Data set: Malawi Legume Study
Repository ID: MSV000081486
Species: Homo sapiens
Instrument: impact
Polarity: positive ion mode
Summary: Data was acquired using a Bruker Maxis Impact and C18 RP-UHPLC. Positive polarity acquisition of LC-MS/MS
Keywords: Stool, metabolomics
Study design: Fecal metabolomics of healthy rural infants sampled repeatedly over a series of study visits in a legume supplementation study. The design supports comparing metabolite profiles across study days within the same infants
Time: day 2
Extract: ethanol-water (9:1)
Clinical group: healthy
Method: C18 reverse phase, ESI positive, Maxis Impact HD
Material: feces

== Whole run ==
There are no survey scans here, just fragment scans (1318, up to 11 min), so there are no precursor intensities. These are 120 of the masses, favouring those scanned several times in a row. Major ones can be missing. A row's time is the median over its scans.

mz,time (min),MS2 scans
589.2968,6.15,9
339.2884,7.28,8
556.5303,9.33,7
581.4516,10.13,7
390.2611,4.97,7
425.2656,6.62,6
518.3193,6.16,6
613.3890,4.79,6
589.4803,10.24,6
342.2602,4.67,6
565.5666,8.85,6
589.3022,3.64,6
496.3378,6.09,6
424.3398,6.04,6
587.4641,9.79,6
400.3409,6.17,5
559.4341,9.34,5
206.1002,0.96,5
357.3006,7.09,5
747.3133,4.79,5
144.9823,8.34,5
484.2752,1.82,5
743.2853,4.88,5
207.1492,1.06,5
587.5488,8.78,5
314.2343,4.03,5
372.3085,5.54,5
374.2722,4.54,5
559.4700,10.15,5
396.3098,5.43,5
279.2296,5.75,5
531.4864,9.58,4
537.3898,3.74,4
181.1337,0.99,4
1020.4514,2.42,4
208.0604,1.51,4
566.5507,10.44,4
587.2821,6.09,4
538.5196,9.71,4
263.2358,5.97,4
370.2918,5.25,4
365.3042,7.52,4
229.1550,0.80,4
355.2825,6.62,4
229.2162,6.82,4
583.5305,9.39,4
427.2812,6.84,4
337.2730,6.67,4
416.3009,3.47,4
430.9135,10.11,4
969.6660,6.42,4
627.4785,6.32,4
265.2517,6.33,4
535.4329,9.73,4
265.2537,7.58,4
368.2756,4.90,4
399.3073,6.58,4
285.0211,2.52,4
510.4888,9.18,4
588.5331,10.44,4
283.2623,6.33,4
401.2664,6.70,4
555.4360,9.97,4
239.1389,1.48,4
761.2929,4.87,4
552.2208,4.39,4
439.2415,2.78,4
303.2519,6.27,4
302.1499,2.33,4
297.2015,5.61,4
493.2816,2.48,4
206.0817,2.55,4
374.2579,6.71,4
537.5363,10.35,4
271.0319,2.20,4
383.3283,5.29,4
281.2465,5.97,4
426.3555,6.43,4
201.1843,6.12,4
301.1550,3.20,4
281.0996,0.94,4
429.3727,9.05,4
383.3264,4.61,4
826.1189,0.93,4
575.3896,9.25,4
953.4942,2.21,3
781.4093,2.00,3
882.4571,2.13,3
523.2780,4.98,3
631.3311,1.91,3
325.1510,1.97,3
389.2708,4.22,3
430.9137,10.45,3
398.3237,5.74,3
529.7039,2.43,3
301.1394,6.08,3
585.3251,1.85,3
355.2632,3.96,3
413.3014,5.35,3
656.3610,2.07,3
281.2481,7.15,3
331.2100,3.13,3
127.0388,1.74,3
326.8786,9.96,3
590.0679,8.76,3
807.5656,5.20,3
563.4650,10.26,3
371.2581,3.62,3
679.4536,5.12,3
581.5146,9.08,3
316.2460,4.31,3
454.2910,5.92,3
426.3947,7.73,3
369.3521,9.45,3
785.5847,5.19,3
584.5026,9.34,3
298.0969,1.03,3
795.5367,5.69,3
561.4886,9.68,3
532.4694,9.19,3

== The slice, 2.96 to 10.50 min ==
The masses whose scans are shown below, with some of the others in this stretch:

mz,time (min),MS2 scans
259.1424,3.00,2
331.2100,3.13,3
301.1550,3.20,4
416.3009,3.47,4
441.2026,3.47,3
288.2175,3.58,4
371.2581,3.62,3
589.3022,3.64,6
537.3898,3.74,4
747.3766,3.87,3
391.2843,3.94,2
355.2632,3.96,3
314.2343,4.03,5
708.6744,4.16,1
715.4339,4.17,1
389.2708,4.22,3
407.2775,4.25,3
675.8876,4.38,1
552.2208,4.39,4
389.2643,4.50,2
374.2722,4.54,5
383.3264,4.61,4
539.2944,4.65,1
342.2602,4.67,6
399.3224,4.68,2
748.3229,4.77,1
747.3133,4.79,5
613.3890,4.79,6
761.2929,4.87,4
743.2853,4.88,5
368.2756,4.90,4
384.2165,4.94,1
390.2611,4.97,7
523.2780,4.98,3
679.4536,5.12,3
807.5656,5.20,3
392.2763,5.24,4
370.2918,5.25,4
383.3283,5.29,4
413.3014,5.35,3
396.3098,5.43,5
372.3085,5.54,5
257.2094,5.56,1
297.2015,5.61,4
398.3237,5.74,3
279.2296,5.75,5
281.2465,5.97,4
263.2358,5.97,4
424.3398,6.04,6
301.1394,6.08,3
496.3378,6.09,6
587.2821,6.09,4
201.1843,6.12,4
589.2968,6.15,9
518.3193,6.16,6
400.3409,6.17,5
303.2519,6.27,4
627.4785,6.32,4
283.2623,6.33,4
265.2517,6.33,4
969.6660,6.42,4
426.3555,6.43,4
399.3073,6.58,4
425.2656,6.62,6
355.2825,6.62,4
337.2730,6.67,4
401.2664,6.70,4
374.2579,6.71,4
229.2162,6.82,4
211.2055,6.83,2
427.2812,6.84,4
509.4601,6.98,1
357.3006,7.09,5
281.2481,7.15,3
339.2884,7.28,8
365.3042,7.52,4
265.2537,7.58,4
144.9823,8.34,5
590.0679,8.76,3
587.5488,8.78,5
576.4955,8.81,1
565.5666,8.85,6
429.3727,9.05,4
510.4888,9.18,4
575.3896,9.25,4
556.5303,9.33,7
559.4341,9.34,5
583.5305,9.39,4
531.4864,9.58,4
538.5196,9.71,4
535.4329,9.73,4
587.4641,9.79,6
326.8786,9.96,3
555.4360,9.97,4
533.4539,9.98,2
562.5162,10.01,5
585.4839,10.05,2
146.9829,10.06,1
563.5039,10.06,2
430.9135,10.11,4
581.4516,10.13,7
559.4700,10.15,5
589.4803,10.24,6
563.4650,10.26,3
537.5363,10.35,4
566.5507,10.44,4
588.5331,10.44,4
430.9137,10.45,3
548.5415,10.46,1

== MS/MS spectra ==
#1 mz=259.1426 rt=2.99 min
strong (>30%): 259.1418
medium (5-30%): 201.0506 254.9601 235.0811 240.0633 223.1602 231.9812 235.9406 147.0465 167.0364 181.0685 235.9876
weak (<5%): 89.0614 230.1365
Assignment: Ion formula probably C13H20N2NaO2+. This ion alone may not settle the call.

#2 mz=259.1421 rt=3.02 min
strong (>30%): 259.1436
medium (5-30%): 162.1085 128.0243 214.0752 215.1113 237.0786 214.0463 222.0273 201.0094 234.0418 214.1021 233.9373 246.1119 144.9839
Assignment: Ion formula probably C13H20N2NaO2+. This ion alone may not settle the call.

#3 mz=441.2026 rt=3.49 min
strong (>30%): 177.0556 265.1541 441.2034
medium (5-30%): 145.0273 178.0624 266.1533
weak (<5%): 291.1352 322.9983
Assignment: Likely formula C24H28N2O6 ([M+H]+, ion C24H29N2O6+). Class: Cinnamic acids and derivatives.
Fragment ions:
441.2034 = C24H29N2O6+ (precursor)
291.1352 = C15H19N2O4+
266.1533 = C18H20NO+
265.1541 = C14H21N2O3+
177.0556 = C10H9O3+
145.0273 = C9H5O2+

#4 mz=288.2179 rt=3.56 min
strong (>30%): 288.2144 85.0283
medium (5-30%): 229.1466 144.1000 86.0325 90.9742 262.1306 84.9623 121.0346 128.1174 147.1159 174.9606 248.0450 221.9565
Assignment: Composition C15H30NO4+; not identified further. Class: Fatty Acyls.
Fragment ions:
288.2144 = C15H30NO4+ (precursor)
147.1159 = C11H15+
85.0283 = C4H5O2+

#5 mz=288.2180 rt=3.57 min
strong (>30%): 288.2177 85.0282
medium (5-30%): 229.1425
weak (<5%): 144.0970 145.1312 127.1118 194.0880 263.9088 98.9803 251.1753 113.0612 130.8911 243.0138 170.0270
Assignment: Composition C15H30NO4+; not identified further. Class: Fatty Acyls.
Fragment ions:
288.2177 = C15H30NO4+ (precursor)
229.1425 = C12H21O4+ (C3H9N lost)
127.1118 = C8H15O+
85.0282 = C4H5O2+

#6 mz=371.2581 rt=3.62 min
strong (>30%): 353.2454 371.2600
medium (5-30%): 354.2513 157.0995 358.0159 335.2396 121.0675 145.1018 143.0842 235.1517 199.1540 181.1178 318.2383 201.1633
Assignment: Composition C24H35O3+; not identified further.
Fragment ions:
371.2600 = C24H35O3+ (precursor)
353.2454 = C24H33O2+ (H2O lost)
335.2396 = C24H31O+ (2 H2O lost)
201.1633 = C15H21+
145.1018 = C11H13+
143.0842 = C11H11+

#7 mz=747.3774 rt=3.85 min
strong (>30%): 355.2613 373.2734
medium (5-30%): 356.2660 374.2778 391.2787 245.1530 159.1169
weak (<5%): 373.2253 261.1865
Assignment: Likely formula C36H58O16 ([M+H]+, ion C36H59O16+). Class: Steroids and steroid derivatives.
Candidates for C36H58O16 [M+H]+, with the chance of each:
9% CC(CCC(=O)O)C1CCC2C3C(O)CC4CC(OC5OC(C(=O)O)C(OC6OC(CO)C(O)C(O)C6O)C(O)C5O)CCC4(C)C3CC(O)C12C (in silico)
7% CC(CCC(=O)O)C1CCC2C3C(O)CC4CC(OC5OC(C(=O)O)C(O)C(OC6OC(CO)C(O)C(O)C6O)C5O)CCC4(C)C3CC(O)C12C (in silico)
84% not listed
Fragment ions:
373.2734 = C24H37O3+
355.2613 = C24H35O2+
261.1865 = C17H25O2+
245.1530 = C16H21O2+
159.1169 = C12H15+

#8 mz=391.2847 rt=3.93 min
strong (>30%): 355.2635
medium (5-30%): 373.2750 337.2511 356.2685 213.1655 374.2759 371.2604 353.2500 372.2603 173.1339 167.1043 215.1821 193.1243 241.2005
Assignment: Composition C24H39O4+; not identified further. Class: Steroids and steroid derivatives.
Fragment ions:
373.2750 = C24H37O3+ (H2O lost)
355.2635 = C24H35O2+ (2 H2O lost)
337.2511 = C24H33O+ (3 H2O lost)

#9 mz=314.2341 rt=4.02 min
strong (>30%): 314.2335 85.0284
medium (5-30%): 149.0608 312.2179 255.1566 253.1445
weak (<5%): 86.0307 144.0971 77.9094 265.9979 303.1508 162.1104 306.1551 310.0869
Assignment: Composition C17H32NO4+; not identified further. Class: Fatty Acyls.
Fragment ions:
314.2335 = C17H32NO4+ (precursor)
149.0608 = C9H9O2+
85.0284 = C4H5O2+

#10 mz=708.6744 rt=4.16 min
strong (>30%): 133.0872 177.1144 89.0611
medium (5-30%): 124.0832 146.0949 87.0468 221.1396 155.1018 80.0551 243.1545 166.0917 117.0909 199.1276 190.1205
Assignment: Formula: undetermined. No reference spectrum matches.

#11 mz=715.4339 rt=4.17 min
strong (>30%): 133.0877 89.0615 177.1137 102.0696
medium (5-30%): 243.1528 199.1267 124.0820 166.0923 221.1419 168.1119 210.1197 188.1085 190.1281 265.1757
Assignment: Formula: undetermined. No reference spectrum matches.

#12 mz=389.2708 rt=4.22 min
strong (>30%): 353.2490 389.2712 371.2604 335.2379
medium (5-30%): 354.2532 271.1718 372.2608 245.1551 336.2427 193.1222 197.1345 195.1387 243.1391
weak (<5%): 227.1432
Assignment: Composition C24H37O4+; not identified further. Class: Steroids and steroid derivatives.
Fragment ions:
389.2712 = C24H37O4+ (precursor)
371.2604 = C24H35O3+ (H2O lost)
353.2490 = C24H33O2+ (2 H2O lost)
335.2379 = C24H31O+ (3 H2O lost)
245.1551 = C16H21O2+
243.1391 = C16H19O2+
227.1432 = C16H19O+
195.1387 = C12H19O2+
193.1222 = C12H17O2+

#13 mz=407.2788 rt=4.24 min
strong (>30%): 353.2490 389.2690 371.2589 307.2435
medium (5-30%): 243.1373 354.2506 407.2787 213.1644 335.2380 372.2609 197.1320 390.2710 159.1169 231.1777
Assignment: Formula C24H38O5, ion [M+H]+. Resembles 3-alpha-7-beta-12-keto (CC(CCC(=O)O)C1CCC2C3C(O)CC4CC(O)CCC4(C)C3CC(=O)C12C) but not peak for peak; possibly an isomer. Class: Lipids and lipid-like molecules > Steroids and steroid derivatives.
Fragment ions:
407.2787 = C24H39O5+ (precursor)
389.2690 = C24H37O4+ (H2O lost)
371.2589 = C24H35O3+ (2 H2O lost)
353.2490 = C24H33O2+ (3 H2O lost)
335.2380 = C24H31O+
307.2435 = C23H31+
213.1644 = C16H21+
197.1320 = C15H17+
159.1169 = C12H15+

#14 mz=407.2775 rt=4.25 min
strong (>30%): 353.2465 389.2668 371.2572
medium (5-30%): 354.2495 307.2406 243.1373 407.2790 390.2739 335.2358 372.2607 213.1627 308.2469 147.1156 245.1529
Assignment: [M+H]+ of C24H38O5. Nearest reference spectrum 3-alpha-7-beta-12-keto, CC(CCC(=O)O)C1CCC2C3C(O)CC4CC(O)CCC4(C)C3CC(=O)C12C; the fit is partial, so an isomer is as likely. Could also be 7-Ketodeoxycholic acid (CC(CCC(=O)O)C1CCC2C3C(=O)CC4CC(O)CCC4(C)C3CC(O)C12C). Compound class: Lipids and lipid-like molecules > Steroids and steroid derivatives.
Fragment ions:
407.2790 = C24H39O5+ (precursor)
371.2572 = C24H35O3+ (2 H2O lost)
353.2465 = C24H33O2+ (3 H2O lost)
335.2358 = C24H31O+
307.2406 = C23H31+
245.1529 = C16H21O2+
213.1627 = C16H21+
147.1156 = C11H15+

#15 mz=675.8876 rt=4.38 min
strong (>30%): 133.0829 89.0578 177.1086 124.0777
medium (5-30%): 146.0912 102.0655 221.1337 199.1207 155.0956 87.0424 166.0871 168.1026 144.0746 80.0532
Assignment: Low-mass fragments fit 146.0912 C5H12N3O2+, 102.0655 C3H8N3O+. Formula: undetermined. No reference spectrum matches.

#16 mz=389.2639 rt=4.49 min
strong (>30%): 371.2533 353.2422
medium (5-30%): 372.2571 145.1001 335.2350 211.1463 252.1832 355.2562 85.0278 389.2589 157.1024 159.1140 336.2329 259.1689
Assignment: Ion C19H37N2O6+; neutral C19H36N2O6, RDBE 3; structure open.
Fragment ions:
371.2533 = C19H35N2O5+ (H2O lost)
353.2422 = C19H33N2O4+ (2 H2O lost)
335.2350 = C19H31N2O3+ (3 H2O lost)
259.1689 = C17H23O2+
159.1140 = C7H15N2O2+
157.1024 = C12H13+
145.1001 = C11H13+
85.0278 = C4H5O2+

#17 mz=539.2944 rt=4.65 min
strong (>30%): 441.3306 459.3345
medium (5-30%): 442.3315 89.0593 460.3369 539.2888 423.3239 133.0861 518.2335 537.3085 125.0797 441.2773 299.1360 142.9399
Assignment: Neutral losses: SO3 to 459.3345. Low-mass fragments fit 89.0593 C4H9O2+. Formula: undetermined. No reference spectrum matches.

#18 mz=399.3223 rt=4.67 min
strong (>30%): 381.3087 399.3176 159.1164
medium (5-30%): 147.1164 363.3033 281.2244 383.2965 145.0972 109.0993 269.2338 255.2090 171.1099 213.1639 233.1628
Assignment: Ion formula probably C22H43N2O4+.
Fragment ions:
399.3176 = C22H43N2O4+ (precursor)
381.3087 = C22H41N2O3+ (H2O lost)
363.3033 = C22H39N2O2+ (2 H2O lost)
255.2090 = C19H27+
213.1639 = C16H21+
159.1164 = C12H15+
147.1164 = C11H15+
145.0972 = C6H13N2O2+

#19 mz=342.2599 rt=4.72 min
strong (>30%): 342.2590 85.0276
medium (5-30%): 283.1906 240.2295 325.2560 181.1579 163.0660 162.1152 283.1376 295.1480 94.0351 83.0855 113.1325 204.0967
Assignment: Low-mass fragments fit 113.1325 C8H17+, 83.0855 C6H11+. Formula: undetermined. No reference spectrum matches.

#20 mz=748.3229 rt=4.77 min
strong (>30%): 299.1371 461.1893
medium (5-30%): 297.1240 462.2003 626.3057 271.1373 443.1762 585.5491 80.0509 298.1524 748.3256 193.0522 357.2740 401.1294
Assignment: Ion formula probably C39H47N4O11+. What was isolated is the M+1 isotope of that ion.

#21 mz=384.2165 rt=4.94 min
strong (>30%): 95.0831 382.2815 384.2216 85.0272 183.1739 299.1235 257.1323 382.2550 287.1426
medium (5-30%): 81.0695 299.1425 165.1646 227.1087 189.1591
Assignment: Low-mass fragments fit 165.1646 C12H21+, 81.0695 C6H9+. Formula: undetermined. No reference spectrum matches.

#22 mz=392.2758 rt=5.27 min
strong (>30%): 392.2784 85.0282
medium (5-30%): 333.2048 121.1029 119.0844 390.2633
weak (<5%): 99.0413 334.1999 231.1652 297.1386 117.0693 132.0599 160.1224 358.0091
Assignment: Composition C21H39NNaO4+; not identified further. This ion alone may not settle the call.
Fragment ions:
392.2784 = C21H39NNaO4+ (precursor)
334.1999 = C17H29NNaO4+ (C4H10 lost)
333.2048 = C18H30NaO4+ (C3H9N lost)
117.0693 = C9H9+
99.0413 = C3H8NaO2+
85.0282 = C4H5O2+

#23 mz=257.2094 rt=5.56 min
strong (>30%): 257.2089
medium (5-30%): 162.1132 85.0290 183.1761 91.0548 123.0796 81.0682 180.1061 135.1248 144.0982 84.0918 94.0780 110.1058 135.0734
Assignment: Ion formula probably C15H29O3+. A better scan would help confirm this.

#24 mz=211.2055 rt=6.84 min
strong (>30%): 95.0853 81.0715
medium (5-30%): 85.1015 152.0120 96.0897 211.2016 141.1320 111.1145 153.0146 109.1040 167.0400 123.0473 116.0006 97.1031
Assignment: Composition C14H27O+; not identified further.
Fragment ions:
95.0853 = C7H11+
85.1015 = C6H13+

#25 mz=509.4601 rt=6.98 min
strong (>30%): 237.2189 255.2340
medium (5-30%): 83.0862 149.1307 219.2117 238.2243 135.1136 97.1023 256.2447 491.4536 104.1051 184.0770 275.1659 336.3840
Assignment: Composition C32H61O4+; not identified further. A better scan would help confirm this.

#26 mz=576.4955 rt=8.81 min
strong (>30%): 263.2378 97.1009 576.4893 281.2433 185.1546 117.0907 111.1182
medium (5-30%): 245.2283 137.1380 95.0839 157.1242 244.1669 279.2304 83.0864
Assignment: Low-mass fragments fit 97.1009 C7H13+, 83.0864 C6H11+. Formula: undetermined. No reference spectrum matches.

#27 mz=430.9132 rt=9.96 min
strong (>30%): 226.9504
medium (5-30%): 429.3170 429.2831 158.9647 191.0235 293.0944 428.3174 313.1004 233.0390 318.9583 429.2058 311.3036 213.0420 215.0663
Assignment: Reads as salt cluster ion. A better scan would help confirm this.

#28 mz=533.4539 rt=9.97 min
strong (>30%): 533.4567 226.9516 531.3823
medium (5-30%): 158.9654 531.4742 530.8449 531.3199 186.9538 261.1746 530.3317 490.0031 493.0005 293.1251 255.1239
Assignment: Composition C32H62NaO4+; not identified further. This ion alone may not settle the call. Some main peaks are unassigned, so the spectrum may be mixed.

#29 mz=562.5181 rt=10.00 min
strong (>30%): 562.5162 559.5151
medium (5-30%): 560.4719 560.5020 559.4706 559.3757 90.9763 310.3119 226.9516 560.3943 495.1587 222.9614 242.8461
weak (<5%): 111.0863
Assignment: Ion formula probably C36H68NO3+. A better scan would help confirm this.

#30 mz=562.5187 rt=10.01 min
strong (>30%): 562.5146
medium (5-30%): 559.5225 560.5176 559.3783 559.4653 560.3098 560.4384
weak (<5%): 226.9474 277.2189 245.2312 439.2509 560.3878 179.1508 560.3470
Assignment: Ion formula probably C36H68NO3+. A better scan would help confirm this.

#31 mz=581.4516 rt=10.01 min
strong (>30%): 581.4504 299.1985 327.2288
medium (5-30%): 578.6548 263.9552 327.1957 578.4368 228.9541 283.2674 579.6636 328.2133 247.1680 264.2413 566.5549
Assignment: Ion formula probably C36H62NaO4+. A better scan would help confirm this.
Candidates for C36H62O4 [M+Na]+, with the chance of each:
5% CCCCCC=CCC=CCC=CCC=CCCCC(=O)OC(CCCCCCCCCCCCC)CC(=O)O
5% CCCCCC=CCC=CCC=CCC=CCCCC(=O)OC(CCCCCCCCCCCCCC)C(=O)O
4% CCCCCC=CCC=CCC=CCC=CCCCC(=O)OC(CCCCCCCC)CCCCCCC(=O)O
3% CCCCCC=CCC=CCC=CCC=CCCCC(=O)OC(CCCCCCCCC)CCCCCC(=O)O
3% CCCCCC=CCC=CCC=CCC=CCCCC(=O)OC(CCCCC)CCCCCCCCCC(=O)O
80% not listed
Fragment ions:
581.4504 = C36H62NaO4+ (precursor)
327.2288 = C20H32NaO2+
327.1957 = C19H28NaO3+

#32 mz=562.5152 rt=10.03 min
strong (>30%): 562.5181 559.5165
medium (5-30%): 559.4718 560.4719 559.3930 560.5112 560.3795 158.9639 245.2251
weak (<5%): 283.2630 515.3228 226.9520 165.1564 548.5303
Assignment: Ion formula probably C36H68NO3+. A better scan would help confirm this.

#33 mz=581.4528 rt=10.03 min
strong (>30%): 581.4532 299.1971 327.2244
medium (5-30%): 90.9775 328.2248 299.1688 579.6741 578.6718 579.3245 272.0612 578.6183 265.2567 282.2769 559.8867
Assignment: Ion formula probably C36H62NaO4+. A better scan would help confirm this.

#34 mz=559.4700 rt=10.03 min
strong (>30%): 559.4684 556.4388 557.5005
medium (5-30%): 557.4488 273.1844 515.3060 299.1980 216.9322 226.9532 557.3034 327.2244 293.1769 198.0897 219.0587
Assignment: Ion formula probably C36H63O4+. A better scan would help confirm this.

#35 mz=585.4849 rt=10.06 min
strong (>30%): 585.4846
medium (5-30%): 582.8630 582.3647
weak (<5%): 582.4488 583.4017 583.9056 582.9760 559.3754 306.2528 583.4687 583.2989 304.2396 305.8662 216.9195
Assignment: Ion formula probably C36H66NaO4+. A better scan would help confirm this.

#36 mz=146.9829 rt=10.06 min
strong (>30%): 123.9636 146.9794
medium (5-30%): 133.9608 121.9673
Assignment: Reads as inorganic or metal-containing ion.

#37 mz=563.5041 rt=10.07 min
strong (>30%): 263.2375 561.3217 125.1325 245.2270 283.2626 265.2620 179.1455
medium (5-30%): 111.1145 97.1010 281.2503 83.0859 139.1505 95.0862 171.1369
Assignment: Ion formula probably C36H67O4+.
Fragment ions:
283.2626 = C18H35O2+
263.2375 = C18H31O+
245.2270 = C18H29+
171.1369 = C10H19O2+
125.1325 = C9H17+
97.1010 = C7H13+
95.0862 = C7H11+
83.0859 = C6H11+

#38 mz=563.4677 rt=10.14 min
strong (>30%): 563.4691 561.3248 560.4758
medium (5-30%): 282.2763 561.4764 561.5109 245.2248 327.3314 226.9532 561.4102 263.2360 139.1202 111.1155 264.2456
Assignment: Ion formula probably C35H63O5+.

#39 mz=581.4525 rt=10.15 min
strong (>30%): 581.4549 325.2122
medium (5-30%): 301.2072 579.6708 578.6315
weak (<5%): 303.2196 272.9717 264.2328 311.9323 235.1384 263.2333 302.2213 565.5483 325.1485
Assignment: Ion formula probably C36H62NaO4+. This ion alone may not settle the call.
Fragment ions:
581.4549 = C36H62NaO4+ (precursor)
325.2122 = C20H30NaO2+
263.2333 = C16H32NaO+

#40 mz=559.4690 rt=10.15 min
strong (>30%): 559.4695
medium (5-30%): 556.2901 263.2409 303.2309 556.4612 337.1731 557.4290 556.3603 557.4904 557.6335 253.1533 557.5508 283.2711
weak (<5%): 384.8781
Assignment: Ion formula probably C36H63O4+. A better scan would help confirm this.

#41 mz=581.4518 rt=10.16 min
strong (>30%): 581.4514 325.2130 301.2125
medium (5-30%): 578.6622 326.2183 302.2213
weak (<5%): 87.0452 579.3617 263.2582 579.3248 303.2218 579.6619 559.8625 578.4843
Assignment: Ion formula probably C36H62NaO4+. A better scan would help confirm this.
Candidates for C36H62O4 [M+Na]+, with the chance of each:
4% CCCCCC=CCC=CCC=CCC=CCCCC(=O)OC(CCCCCCCCCCCCC)CC(=O)O
4% CCCCCC=CCC=CCC=CCC=CCCCC(=O)OC(CCCCCCCCCCCCCC)C(=O)O
3% CCCCCC=CCC=CCC=CCC=CCCCC(=O)OC(CCCCCCCC)CCCCCCC(=O)O
3% CCCCCC=CCC=CCC=CCC=CCCCC(=O)OC(CCCCCCCCC)CCCCCC(=O)O
3% CCCCCC=CCC=CCC=CCC=CCCCC(=O)OC(CCCCC)CCCCCCCCCC(=O)O
83% not listed
Fragment ions:
581.4514 = C36H62NaO4+ (precursor)
325.2130 = C20H30NaO2+
301.2125 = C18H30NaO2+
87.0452 = C4H7O2+

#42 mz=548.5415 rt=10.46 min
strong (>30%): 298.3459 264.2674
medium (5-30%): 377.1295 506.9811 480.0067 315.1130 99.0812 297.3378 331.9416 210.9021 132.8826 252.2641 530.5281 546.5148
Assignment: Ion formula probably C36H70NO2+.
Fragment ions:
530.5281 = C36H68NO+ (H2O lost)
298.3459 = C20H44N+
264.2674 = C18H34N+
99.0812 = C6H11O+

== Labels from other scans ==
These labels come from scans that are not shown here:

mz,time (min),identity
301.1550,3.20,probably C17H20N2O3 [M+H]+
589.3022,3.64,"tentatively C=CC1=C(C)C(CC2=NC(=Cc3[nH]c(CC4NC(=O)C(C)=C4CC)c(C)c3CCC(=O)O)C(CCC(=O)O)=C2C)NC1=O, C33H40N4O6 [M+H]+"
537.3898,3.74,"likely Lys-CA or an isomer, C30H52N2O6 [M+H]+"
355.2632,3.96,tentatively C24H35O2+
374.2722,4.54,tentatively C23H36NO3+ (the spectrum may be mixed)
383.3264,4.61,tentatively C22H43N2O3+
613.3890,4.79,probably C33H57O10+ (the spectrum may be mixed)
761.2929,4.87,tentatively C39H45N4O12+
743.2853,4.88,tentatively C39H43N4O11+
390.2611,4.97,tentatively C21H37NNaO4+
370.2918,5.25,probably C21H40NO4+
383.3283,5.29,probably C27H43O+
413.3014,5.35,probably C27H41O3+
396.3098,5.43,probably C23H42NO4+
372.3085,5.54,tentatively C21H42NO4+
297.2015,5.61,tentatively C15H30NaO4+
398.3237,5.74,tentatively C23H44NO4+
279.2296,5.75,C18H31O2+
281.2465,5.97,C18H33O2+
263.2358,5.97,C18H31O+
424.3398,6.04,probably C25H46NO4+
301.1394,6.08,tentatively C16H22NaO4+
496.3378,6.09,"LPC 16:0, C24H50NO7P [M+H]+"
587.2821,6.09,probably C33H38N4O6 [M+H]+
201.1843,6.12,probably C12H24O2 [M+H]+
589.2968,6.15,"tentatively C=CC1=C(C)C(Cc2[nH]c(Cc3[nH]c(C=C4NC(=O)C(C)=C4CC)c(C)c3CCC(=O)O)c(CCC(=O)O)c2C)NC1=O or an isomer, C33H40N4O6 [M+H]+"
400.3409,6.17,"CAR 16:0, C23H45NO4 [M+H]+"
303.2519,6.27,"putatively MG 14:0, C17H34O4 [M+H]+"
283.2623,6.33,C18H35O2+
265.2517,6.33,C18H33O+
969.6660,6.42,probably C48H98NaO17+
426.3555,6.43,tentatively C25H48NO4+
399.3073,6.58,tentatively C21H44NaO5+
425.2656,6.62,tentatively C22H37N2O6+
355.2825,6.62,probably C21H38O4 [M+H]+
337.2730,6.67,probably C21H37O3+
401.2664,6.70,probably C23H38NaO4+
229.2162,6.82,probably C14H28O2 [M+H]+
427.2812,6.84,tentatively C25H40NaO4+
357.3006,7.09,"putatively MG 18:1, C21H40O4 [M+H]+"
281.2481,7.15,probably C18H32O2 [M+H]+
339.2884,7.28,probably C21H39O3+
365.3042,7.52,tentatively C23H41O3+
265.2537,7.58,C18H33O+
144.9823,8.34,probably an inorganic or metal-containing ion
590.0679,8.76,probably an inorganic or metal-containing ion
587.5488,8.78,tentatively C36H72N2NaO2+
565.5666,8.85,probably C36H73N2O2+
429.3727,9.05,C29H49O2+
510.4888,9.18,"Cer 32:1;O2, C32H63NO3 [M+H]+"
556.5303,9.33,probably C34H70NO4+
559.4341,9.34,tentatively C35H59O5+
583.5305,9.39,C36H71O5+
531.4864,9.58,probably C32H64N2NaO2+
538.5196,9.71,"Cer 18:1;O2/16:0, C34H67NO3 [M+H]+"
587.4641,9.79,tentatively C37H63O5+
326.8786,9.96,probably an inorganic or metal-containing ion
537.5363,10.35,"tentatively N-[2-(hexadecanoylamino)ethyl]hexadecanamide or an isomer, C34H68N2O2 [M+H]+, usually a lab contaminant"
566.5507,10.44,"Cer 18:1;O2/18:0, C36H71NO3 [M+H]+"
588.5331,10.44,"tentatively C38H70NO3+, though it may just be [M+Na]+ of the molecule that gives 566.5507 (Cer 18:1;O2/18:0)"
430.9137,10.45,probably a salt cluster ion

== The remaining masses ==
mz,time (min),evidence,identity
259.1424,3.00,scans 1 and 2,tentatively C13H20N2NaO2+
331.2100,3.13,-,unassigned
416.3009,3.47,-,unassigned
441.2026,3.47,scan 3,probably C24H28N2O6 [M+H]+
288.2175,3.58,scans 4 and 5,C15H30NO4+
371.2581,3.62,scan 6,C24H35O3+
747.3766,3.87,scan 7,probably C36H58O16 [M+H]+
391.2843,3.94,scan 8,C24H39O4+
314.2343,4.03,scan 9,C17H32NO4+
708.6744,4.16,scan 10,unassigned
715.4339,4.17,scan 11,unassigned
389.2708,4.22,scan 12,C24H37O4+
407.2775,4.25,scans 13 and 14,"tentatively 3-alpha-7-beta-12-keto or an isomer, C24H38O5 [M+H]+"
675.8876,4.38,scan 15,unassigned
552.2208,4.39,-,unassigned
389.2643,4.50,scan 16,C19H37N2O6+
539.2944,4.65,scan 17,unassigned
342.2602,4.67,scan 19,unassigned
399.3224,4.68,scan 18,tentatively C22H43N2O4+
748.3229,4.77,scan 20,perhaps an isotope peak of C39H47N4O11+
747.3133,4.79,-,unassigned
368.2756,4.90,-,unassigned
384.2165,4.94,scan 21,unassigned
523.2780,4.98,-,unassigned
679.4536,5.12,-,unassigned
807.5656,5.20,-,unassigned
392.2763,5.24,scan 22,probably C21H39NNaO4+
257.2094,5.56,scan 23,tentatively C15H29O3+
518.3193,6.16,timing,probably [M+Na]+ of the molecule that gives 496.3378 (LPC 16:0)
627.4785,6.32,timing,probably [2M+Na]+ of the molecule that gives 303.2519 (putatively MG 14:0)
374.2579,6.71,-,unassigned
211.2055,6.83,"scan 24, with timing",probably [M+H-H2O]+ of the molecule that gives 229.2162 (C14H28O2)
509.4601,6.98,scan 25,probably C32H61O4+
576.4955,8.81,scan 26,unassigned
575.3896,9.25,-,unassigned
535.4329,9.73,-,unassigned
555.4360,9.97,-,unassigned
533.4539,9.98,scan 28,probably C32H62NaO4+ (the spectrum may be mixed)
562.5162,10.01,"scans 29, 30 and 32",tentatively C36H68NO3+
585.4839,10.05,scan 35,tentatively C36H66NaO4+
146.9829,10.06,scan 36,probably an inorganic or metal-containing ion
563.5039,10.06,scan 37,tentatively C36H67O4+
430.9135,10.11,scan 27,probably a salt cluster ion
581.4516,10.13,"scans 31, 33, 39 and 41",tentatively C36H62NaO4+
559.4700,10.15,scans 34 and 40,tentatively C36H63O4+
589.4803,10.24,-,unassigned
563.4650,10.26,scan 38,tentatively C35H63O5+
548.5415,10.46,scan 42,tentatively C36H70NO2+

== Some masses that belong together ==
- At 6.09 min, 2 masses probably come from one molecule, LPC 16:0 (C24H50NO7P): 496.3378 [M+H]+ and 518.3193 [M+Na]+.
- At 6.27 min, 2 masses probably come from one molecule, putatively MG 14:0 (C17H34O4): 303.2519 [M+H]+ and 627.4785 [2M+Na]+.
- At 6.82 min, 2 masses probably come from one molecule, C14H28O2: 229.2162 [M+H]+ and 211.2055 [M+H-H2O]+.